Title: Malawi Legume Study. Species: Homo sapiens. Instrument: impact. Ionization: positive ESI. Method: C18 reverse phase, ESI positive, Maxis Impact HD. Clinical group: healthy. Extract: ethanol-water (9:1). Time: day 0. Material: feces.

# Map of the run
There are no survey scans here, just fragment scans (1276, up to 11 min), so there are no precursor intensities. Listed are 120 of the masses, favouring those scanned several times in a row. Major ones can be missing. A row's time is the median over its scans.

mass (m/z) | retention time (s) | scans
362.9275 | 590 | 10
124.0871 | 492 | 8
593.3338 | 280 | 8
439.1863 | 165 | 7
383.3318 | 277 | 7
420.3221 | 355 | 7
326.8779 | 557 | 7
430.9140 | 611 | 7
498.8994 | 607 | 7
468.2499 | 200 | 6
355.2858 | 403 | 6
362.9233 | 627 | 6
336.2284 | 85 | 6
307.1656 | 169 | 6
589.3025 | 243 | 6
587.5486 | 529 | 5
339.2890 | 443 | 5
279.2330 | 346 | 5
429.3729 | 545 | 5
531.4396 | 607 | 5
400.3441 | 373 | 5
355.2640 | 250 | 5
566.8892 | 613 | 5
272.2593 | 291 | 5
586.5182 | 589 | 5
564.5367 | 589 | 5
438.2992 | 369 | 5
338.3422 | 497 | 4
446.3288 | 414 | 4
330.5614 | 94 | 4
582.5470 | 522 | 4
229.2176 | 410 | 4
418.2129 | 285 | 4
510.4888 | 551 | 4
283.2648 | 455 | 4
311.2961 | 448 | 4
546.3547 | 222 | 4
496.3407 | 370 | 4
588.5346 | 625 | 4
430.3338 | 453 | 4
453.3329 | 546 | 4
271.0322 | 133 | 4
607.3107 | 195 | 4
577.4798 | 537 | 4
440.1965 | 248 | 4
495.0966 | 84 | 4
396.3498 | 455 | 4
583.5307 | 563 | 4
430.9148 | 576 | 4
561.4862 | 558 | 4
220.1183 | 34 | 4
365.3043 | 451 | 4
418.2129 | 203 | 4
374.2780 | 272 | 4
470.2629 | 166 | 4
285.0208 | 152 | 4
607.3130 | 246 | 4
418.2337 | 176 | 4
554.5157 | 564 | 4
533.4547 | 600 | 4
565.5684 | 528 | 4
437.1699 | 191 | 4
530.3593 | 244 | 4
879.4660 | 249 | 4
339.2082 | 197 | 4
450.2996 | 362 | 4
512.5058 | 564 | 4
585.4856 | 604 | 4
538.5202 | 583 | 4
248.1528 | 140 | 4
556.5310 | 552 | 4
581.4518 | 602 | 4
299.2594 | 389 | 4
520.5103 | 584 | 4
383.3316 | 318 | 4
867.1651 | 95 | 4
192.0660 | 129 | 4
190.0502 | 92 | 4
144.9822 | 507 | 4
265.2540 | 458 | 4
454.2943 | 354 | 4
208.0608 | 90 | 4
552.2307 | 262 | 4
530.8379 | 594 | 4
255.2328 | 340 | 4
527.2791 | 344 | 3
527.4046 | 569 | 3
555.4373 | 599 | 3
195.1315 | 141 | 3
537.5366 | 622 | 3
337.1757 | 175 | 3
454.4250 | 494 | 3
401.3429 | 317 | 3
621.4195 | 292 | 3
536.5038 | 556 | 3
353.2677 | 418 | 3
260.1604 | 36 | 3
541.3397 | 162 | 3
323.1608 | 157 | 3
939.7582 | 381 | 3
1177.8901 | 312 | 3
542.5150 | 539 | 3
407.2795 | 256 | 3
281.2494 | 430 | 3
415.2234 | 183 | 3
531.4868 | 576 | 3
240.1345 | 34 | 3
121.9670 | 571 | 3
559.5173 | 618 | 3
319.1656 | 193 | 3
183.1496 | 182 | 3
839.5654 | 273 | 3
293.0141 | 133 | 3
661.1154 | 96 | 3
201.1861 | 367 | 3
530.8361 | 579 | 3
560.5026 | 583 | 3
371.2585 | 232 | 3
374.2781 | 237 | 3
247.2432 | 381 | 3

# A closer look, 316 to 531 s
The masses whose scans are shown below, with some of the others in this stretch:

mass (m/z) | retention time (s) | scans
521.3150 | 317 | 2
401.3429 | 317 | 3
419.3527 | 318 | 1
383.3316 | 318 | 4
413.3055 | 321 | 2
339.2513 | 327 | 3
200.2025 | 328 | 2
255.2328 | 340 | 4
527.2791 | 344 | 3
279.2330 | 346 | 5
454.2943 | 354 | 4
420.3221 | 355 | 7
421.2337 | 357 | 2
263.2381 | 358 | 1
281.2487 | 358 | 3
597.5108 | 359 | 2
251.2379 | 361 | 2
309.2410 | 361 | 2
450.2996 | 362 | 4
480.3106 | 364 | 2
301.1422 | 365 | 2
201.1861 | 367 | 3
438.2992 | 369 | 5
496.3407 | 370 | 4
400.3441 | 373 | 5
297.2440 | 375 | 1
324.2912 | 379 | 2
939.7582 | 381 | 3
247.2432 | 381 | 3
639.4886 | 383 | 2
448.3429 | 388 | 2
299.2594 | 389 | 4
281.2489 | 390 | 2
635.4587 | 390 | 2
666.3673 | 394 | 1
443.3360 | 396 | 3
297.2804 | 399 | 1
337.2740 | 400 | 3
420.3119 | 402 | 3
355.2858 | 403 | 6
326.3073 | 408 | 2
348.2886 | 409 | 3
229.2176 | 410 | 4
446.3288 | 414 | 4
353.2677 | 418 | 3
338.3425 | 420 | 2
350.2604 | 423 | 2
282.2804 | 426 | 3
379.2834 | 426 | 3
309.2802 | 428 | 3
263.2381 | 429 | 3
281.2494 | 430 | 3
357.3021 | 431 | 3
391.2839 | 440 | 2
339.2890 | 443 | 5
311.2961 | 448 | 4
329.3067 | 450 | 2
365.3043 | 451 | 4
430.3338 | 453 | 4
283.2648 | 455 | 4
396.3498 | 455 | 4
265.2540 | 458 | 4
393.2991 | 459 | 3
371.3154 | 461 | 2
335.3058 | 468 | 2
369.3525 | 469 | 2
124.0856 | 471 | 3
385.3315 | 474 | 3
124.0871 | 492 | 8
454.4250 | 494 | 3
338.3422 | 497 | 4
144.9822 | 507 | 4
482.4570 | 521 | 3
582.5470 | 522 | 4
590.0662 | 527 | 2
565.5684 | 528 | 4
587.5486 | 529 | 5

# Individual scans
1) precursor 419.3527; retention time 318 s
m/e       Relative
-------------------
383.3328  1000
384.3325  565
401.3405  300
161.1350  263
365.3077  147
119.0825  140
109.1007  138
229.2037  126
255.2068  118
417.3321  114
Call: Ion formula C27H47O3+; adduct and structure open.
Assigned peaks:
- 109.1007 = C8H13+
- 365.3077 = C23H41O3+ (C4H6 lost)
- 383.3328 = C27H43O+ (2 H2O lost)
- 401.3405 = C27H45O2+ (H2O lost)

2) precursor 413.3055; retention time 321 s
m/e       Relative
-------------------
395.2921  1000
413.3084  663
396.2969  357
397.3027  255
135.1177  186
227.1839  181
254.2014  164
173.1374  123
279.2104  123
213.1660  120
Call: Ion formula C27H41O3+; adduct and structure open.
Assigned peaks:
- 135.1177 = C10H15+
- 254.2014 = C19H26+•
- 279.2104 = C21H27+
- 395.2921 = C27H39O2+ (H2O lost)
- 413.3084 = precursor

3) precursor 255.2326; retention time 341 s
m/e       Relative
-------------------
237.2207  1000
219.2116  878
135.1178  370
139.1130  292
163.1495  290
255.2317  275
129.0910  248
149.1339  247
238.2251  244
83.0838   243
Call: Ion formula C16H31O2+; adduct and structure open.
Assigned peaks:
- 129.0910 = C7H13O2+
- 135.1178 = C10H15+
- 219.2116 = C16H27+ (2 H2O lost)
- 237.2207 = C16H29O+ (H2O lost)
- 255.2317 = precursor

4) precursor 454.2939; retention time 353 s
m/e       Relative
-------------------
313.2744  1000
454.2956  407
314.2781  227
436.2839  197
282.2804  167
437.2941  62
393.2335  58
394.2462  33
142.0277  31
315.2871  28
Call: Fragments are those of a lysophosphatidylethanolamine. Mass fits LPE 16:0, C21H44NO7P, as [M+H]+.
Assigned peaks:
- 282.2804 = C18H36NO+
- 313.2744 = C19H37O3+
- 436.2839 = C21H43NO6P+ (H2O lost)
- 454.2956 = precursor

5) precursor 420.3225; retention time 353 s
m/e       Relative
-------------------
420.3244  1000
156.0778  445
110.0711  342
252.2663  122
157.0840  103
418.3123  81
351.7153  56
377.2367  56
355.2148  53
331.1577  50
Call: C24H42N3O3+; most likely C24H41N3O3 as [M+H]+. No structure assigned. Class: Carboxylic acids and derivatives.
Assigned peaks:
- 110.0711 = C5H8N3+
- 420.3244 = precursor

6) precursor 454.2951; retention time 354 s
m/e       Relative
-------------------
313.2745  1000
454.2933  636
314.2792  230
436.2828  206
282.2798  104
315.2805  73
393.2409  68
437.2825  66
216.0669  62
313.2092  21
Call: Fragments are those of a lysophosphatidylethanolamine. Mass fits LPE 16:0, C21H44NO7P, as [M+H]+.
Assigned peaks:
- 282.2798 = C18H36NO+
- 313.2745 = C19H37O3+
- 393.2409 = C19H38O6P+ (C2H7NO lost)
- 436.2828 = C21H43NO6P+ (H2O lost)
- 454.2933 = precursor

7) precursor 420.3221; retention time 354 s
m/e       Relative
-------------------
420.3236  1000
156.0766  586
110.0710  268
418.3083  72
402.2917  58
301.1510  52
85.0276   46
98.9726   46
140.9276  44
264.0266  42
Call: C24H42N3O3+; most likely C24H41N3O3 as [M+H]+. No structure assigned. Class: Carboxylic acids and derivatives.
Assigned peaks:
- 85.0276 = C4H5O2+
- 110.0710 = C5H8N3+
- 156.0766 = C6H10N3O2+
- 420.3236 = precursor

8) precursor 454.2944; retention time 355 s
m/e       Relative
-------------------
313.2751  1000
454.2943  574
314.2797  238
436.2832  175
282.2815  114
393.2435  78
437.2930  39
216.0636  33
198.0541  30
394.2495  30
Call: Fragments are those of a lysophosphatidylethanolamine. Mass fits LPE 16:0, C21H44NO7P, as [M+H]+. Branching and the place of the chain on the backbone are not determined.
Assigned peaks:
- 313.2751 = C19H37O3+
- 436.2832 = C21H43NO6P+ (H2O lost)
- 454.2943 = precursor

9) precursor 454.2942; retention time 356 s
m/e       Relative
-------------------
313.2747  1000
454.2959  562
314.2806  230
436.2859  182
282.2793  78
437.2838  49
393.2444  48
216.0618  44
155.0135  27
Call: Lipid: LPE 16:0 (C21H44NO7P, [M+H]+).
Assigned peaks:
- 216.0618 = C5H15NO6P+
- 282.2793 = C18H36NO+
- 313.2747 = C19H37O3+
- 454.2959 = precursor

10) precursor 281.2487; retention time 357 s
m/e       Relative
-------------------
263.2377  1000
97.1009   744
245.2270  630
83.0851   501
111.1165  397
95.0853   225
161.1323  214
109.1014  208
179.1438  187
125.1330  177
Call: Ion formula C18H33O2+; adduct and structure open. Class: Fatty Acyls.
Assigned peaks:
- 83.0851 = C6H11+
- 95.0853 = C7H11+
- 97.1009 = C7H13+
- 109.1014 = C8H13+
- 111.1165 = C8H15+
- 125.1330 = C9H17+
- 179.1438 = C12H19O+
- 245.2270 = C18H29+ (2 H2O lost)
- 263.2377 = C18H31O+ (H2O lost)

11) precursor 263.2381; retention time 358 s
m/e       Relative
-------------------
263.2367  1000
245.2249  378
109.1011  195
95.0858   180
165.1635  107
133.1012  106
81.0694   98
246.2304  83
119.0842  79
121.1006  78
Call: Ion formula C18H31O+; adduct and structure open. Class: Fatty Acyls.
Assigned peaks:
- 81.0694 = C6H9+
- 95.0858 = C7H11+
- 109.1011 = C8H13+
- 121.1006 = C9H13+
- 133.1012 = C10H13+
- 165.1635 = C12H21+ (C6H10O lost)
- 245.2249 = C18H29+ (H2O lost)
- 263.2367 = precursor

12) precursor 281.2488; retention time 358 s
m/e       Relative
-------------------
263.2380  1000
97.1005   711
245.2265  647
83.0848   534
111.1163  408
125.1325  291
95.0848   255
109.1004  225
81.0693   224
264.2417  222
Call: Ion formula C18H33O2+; adduct and structure open.
Assigned peaks:
- 81.0693 = C6H9+
- 83.0848 = C6H11+
- 95.0848 = C7H11+
- 97.1005 = C7H13+
- 109.1004 = C8H13+
- 111.1163 = C8H15+
- 125.1325 = C9H17+
- 245.2265 = C18H29+ (2 H2O lost)
- 263.2380 = C18H31O+ (H2O lost)

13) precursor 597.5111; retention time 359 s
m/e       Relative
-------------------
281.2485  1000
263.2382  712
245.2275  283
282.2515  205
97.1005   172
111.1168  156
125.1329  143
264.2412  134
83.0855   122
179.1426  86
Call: Ion formula C36H69O6+; adduct and structure open.
Assigned peaks:
- 83.0855 = C6H11+
- 97.1005 = C7H13+
- 111.1168 = C8H15+
- 125.1329 = C9H17+
- 179.1426 = C12H19O+
- 245.2275 = C18H29+
- 263.2382 = C18H31O+
- 281.2485 = C18H33O2+

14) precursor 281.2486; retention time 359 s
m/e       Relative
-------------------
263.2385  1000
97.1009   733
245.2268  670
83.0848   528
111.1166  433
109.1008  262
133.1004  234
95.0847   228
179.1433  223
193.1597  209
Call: Ion formula C18H33O2+; adduct and structure open.
Assigned peaks:
- 83.0848 = C6H11+
- 95.0847 = C7H11+
- 97.1009 = C7H13+
- 109.1008 = C8H13+
- 111.1166 = C8H15+
- 133.1004 = C10H13+
- 179.1433 = C12H19O+
- 193.1597 = C13H21O+ (C5H12O lost)
- 245.2268 = C18H29+ (2 H2O lost)
- 263.2385 = C18H31O+ (H2O lost)

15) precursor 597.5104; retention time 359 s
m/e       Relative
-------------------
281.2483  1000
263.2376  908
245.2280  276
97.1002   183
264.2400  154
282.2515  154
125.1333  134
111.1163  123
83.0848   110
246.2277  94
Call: Ion formula C36H69O6+; adduct and structure open. Class: Fatty Acyls.
Assigned peaks:
- 83.0848 = C6H11+
- 97.1002 = C7H13+
- 111.1163 = C8H15+
- 125.1333 = C9H17+
- 245.2280 = C18H29+
- 263.2376 = C18H31O+
- 281.2483 = C18H33O2+

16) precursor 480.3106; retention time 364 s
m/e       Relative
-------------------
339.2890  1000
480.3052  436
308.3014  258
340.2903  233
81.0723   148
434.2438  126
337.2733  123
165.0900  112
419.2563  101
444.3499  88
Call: Fragments are those of a lysophosphatidylethanolamine. Mass fits LPE 18:1, C23H46NO7P, as [M+H]+. Double-bond position and branching are not determined.
Assigned peaks:
- 165.0900 = C10H13O2+
- 337.2733 = C21H37O3+
- 339.2890 = C21H39O3+
- 419.2563 = C21H40O6P+ (C2H7NO lost)

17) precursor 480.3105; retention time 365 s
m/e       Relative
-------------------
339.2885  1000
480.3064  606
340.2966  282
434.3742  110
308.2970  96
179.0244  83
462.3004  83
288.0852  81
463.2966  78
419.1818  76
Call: lysophosphatidylethanolamine; LPE 18:1; C23H46NO7P; [M+H]+. Double-bond position and branching are not determined.
Assigned peaks:
- 308.2970 = C20H38NO+
- 339.2885 = C21H39O3+
- 462.3004 = C23H45NO6P+ (H2O lost)
- 480.3064 = precursor

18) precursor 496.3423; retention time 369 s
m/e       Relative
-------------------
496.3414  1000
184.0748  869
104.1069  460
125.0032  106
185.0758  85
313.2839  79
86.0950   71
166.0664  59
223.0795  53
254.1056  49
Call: Lipid: LPC 16:0 (C24H50NO7P, [M+H]+).
Assigned peaks:
- 104.1069 = C5H14NO+
- 166.0664 = C12H8N+
- 496.3414 = precursor

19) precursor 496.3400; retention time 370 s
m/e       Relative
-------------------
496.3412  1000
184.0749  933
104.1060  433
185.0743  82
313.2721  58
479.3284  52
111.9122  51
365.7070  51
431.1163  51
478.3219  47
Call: Level 3: LPC 16:0 | C24H50NO7P | [M+H]+.
Assigned peaks:
- 104.1060 = C5H14NO+
- 184.0749 = C12H10NO+
- 313.2721 = C19H37O3+
- 496.3412 = precursor

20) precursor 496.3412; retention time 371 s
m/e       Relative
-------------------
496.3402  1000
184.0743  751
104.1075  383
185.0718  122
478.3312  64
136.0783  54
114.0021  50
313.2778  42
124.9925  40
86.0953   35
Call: Fragments are those of a lysophosphatidylcholine. Mass fits LPC 16:0, C24H50NO7P, as [M+H]+.
Assigned peaks:
- 86.0953 = C5H12N+
- 104.1075 = C5H14NO+
- 478.3312 = C24H49NO6P+ (H2O lost)
- 496.3402 = precursor

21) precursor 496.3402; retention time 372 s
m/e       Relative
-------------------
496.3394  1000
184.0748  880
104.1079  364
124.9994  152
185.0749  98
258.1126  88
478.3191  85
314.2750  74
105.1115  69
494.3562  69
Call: Level 3: LPC 16:0 | C24H50NO7P | [M+H]+. The spectrum gives chain length, not branching or attachment site.
Assigned peaks:
- 104.1079 = C5H14NO+
- 124.9994 = C2H6O4P+
- 184.0748 = C12H10NO+
- 496.3394 = precursor

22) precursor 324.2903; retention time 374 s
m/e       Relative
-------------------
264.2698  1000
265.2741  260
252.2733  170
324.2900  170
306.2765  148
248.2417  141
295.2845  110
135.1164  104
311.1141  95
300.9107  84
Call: Ion formula C20H38NO2+; adduct and structure open.
Assigned peaks:
- 135.1164 = C10H15+
- 264.2698 = C18H34N+ (C2H4O2 lost)
- 324.2900 = precursor

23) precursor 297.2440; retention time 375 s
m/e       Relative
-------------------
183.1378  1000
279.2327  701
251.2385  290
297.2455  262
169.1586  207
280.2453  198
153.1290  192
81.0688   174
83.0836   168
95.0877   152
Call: Ion formula C18H33O3+; adduct and structure open.
Assigned peaks:
- 81.0688 = C6H9+
- 169.1586 = C11H21O+
- 183.1378 = C11H19O2+
- 251.2385 = C17H31O+ (CH2O2 lost)
- 279.2327 = C18H31O2+ (H2O lost)
- 297.2455 = precursor

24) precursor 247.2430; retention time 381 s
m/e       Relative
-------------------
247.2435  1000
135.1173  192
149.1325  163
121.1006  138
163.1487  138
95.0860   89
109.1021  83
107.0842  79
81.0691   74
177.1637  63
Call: Ion formula C18H31+; adduct and structure open.
Assigned peaks:
- 81.0691 = C6H9+
- 95.0860 = C7H11+
- 109.1021 = C8H13+
- 121.1006 = C9H13+
- 135.1173 = C10H15+
- 149.1325 = C11H17+ (C7H14 lost)
- 163.1487 = C12H19+ (C6H12 lost)
- 177.1637 = C13H21+ (C5H10 lost)
- 247.2435 = precursor

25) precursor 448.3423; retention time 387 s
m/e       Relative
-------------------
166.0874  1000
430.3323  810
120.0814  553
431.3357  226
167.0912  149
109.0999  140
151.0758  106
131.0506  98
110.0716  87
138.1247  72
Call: Ion formula C27H46NO4+; adduct and structure open. Class: Carboxylic acids and derivatives.
Assigned peaks:
- 109.0999 = C8H13+
- 120.0814 = C8H10N+
- 151.0758 = C9H11O2+
- 166.0874 = C9H12NO2+
- 430.3323 = C27H44NO3+ (H2O lost)

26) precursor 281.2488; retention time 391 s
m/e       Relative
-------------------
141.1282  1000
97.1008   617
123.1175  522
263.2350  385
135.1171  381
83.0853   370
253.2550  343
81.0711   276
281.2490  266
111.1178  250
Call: Ion formula C18H33O2+; adduct and structure open.
Assigned peaks:
- 81.0711 = C6H9+
- 83.0853 = C6H11+
- 97.1008 = C7H13+
- 111.1178 = C8H15+
- 123.1175 = C9H15+
- 135.1171 = C10H15+
- 141.1282 = C9H17O+
- 263.2350 = C18H31O+ (H2O lost)
- 281.2490 = precursor

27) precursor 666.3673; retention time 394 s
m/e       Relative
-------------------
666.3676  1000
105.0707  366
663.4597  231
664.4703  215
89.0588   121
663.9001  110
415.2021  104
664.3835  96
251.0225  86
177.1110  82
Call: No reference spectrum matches. No confident formula. Low-mass fragments fit 105.0707 C8H9+, 89.0588 C4H9O2+. Commonly read as 89.0588 (polyethylene glycol unit), though other structures fit.

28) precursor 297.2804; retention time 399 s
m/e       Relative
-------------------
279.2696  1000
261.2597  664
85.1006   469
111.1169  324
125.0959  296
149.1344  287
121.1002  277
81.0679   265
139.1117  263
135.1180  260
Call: Ion formula C19H37O2+; adduct and structure open.
Chance of each structure:
- Lactobacillic acid, CCCCCCC1CC1CCCCCCCCCC(=O)O as [M+H]+, p=0.07
- 14-hydroxynonadecanoic acid, CCCCCC(O)CCCCCCCCCCCCC(=O)O as [M+H-H2O]+, p=0.03
- 13-hydroxynonadecanoic acid, CCCCCCC(O)CCCCCCCCCCCC(=O)O as [M+H-H2O]+, p=0.03
- other, p=0.87
Assigned peaks:
- 85.1006 = C6H13+
- 111.1169 = C8H15+
- 121.1002 = C9H13+
- 125.0959 = C8H13O+
- 135.1180 = C10H15+
- 139.1117 = C9H15O+
- 261.2597 = C19H33+ (2 H2O lost)
- 279.2696 = C19H35O+ (H2O lost)

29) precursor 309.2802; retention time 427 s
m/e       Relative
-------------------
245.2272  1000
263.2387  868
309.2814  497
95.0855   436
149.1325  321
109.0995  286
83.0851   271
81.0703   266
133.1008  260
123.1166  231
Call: C20H37O2+; most likely C20H36O2 as [M+H]+. No structure assigned. Class: Fatty Acyls.
Assigned peaks:
- 81.0703 = C6H9+
- 83.0851 = C6H11+
- 95.0855 = C7H11+
- 123.1166 = C9H15+
- 133.1008 = C10H13+
- 149.1325 = C11H17+
- 245.2272 = C18H29+
- 263.2387 = C18H31O+ (C2H6O lost)
- 309.2814 = precursor

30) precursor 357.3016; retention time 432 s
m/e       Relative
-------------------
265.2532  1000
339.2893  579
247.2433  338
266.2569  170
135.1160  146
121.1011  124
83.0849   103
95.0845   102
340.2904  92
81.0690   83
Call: Lipid MG 18:1 (C21H40O4, [M+H]+), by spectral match. Class: monoacylglycerol.
Assigned peaks:
- 81.0690 = C6H9+
- 83.0849 = C6H11+
- 95.0845 = C7H11+
- 121.1011 = C9H13+
- 135.1160 = C10H15+
- 247.2433 = C18H31+
- 265.2532 = C18H33O+ (C3H8O3 lost)
- 339.2893 = C21H39O3+ (H2O lost)

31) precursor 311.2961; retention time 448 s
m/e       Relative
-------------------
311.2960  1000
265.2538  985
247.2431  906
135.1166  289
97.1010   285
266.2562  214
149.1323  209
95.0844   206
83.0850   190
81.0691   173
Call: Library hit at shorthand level: FA 18:1 ethyl ester | C20H38O2 | [M+H]+. The chain is known only by its carbons and double bonds. Class: fatty acid ester.
Assigned peaks:
- 81.0691 = C6H9+
- 83.0850 = C6H11+
- 95.0844 = C7H11+
- 97.1010 = C7H13+
- 135.1166 = C10H15+
- 149.1323 = C11H17+
- 247.2431 = C18H31+
- 265.2538 = C18H33O+ (C2H6O lost)
- 311.2960 = precursor

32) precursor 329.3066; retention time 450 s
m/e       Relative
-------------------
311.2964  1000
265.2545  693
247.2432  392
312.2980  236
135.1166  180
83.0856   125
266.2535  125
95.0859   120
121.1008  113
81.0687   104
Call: Level 3: related to the [M+H]+ ion of Methyl 12-hydroxyoctadecanoate, CCCCCCC(O)CCCCCCCCCCC(=O)OC, with +CH2 (+14.0157 Da). Likely C20H40O3, observed as [M+H]+. Probably one more CH2 (methylated form or homolog); the site is not known. The scaffold is a hypothesis.
Assigned peaks:
- 81.0687 = C6H9+
- 83.0856 = C6H11+
- 95.0859 = C7H11+
- 121.1008 = C9H13+
- 135.1166 = C10H15+
- 247.2432 = C18H31+
- 265.2545 = C18H33O+
- 311.2964 = C20H39O2+ (H2O lost)

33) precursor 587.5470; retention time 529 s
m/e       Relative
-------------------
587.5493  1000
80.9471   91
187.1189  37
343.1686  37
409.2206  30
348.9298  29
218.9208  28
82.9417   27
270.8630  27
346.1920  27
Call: Ion formula probably C36H72N2NaO2+. This ion alone may not settle the call.

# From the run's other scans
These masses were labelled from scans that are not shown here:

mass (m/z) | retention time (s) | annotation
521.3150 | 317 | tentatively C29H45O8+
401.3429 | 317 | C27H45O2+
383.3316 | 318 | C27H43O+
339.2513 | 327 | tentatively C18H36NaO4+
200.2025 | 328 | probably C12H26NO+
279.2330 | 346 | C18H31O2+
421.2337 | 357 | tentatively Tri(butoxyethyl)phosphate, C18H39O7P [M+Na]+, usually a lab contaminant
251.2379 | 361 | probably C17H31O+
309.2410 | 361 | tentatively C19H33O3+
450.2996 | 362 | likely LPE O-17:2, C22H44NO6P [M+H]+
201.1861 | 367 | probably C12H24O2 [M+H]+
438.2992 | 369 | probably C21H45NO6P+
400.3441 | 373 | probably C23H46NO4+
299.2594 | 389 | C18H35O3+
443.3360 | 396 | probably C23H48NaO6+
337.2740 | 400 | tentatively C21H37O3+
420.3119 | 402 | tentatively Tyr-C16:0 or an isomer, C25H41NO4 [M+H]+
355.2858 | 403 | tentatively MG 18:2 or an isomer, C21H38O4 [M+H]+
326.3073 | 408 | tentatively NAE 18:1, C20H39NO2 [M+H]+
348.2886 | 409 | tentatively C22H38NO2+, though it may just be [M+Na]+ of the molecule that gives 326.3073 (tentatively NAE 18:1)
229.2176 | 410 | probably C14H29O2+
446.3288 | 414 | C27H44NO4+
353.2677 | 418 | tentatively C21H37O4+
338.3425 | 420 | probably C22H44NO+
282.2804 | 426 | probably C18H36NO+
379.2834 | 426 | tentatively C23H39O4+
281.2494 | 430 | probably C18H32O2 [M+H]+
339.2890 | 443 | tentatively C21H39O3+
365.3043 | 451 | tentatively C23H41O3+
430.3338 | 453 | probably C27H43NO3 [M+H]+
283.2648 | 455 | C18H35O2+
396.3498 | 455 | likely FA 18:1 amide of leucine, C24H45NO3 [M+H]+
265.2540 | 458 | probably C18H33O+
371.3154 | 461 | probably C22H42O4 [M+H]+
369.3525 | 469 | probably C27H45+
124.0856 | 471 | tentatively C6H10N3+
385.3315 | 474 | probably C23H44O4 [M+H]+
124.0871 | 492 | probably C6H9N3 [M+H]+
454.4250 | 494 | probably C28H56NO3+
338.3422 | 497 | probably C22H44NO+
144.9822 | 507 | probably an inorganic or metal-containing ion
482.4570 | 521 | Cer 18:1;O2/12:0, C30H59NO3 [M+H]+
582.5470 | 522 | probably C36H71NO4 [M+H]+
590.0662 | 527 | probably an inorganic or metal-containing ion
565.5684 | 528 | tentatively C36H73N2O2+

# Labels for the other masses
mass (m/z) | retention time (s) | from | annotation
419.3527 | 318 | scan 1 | C27H47O3+
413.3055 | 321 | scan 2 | C27H41O3+
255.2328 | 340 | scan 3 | C16H31O2+
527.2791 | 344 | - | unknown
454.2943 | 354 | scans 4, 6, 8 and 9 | LPE 16:0, C21H44NO7P [M+H]+
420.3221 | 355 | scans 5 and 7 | probably C24H41N3O3 [M+H]+
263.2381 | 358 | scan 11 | C18H31O+
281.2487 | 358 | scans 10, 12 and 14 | C18H33O2+
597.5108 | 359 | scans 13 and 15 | C36H69O6+
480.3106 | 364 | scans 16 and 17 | LPE 18:1, C23H46NO7P [M+H]+
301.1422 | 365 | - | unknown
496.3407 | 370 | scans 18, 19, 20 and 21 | LPC 16:0, C24H50NO7P [M+H]+
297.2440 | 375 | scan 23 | C18H33O3+
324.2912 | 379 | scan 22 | C20H38NO2+
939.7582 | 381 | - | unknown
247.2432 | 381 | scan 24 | C18H31+
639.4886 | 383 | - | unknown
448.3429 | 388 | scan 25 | C27H46NO4+
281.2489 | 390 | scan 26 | C18H33O2+
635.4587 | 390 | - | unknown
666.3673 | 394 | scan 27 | unknown
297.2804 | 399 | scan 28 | C19H37O2+
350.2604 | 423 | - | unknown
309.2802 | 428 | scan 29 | probably C20H36O2 [M+H]+
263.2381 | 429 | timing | probably [M+H-H2O]+ of the molecule that gives 281.2494 (C18H32O2)
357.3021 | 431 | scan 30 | putatively MG 18:1, C21H40O4 [M+H]+
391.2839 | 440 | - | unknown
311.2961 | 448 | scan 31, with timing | putatively FA 18:1 ethyl ester, C20H38O2 [M+H]+, though it may just be [M+H-H2O]+ of the molecule that gives 329.3067 (C20H40O3)
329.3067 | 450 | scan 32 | probably C20H40O3 [M+H]+
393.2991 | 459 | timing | probably [M+Na]+ of the molecule that gives 371.3154 (C22H42O4)
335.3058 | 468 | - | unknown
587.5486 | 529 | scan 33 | tentatively C36H72N2NaO2+

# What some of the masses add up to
- At 430 s, 2 masses probably come from one molecule, C18H32O2: 281.2494 [M+H]+ and 263.2381 [M+H-H2O]+.
- At 461 s, 2 masses probably come from one molecule, C22H42O4: 371.3154 [M+H]+ and 393.2991 [M+Na]+.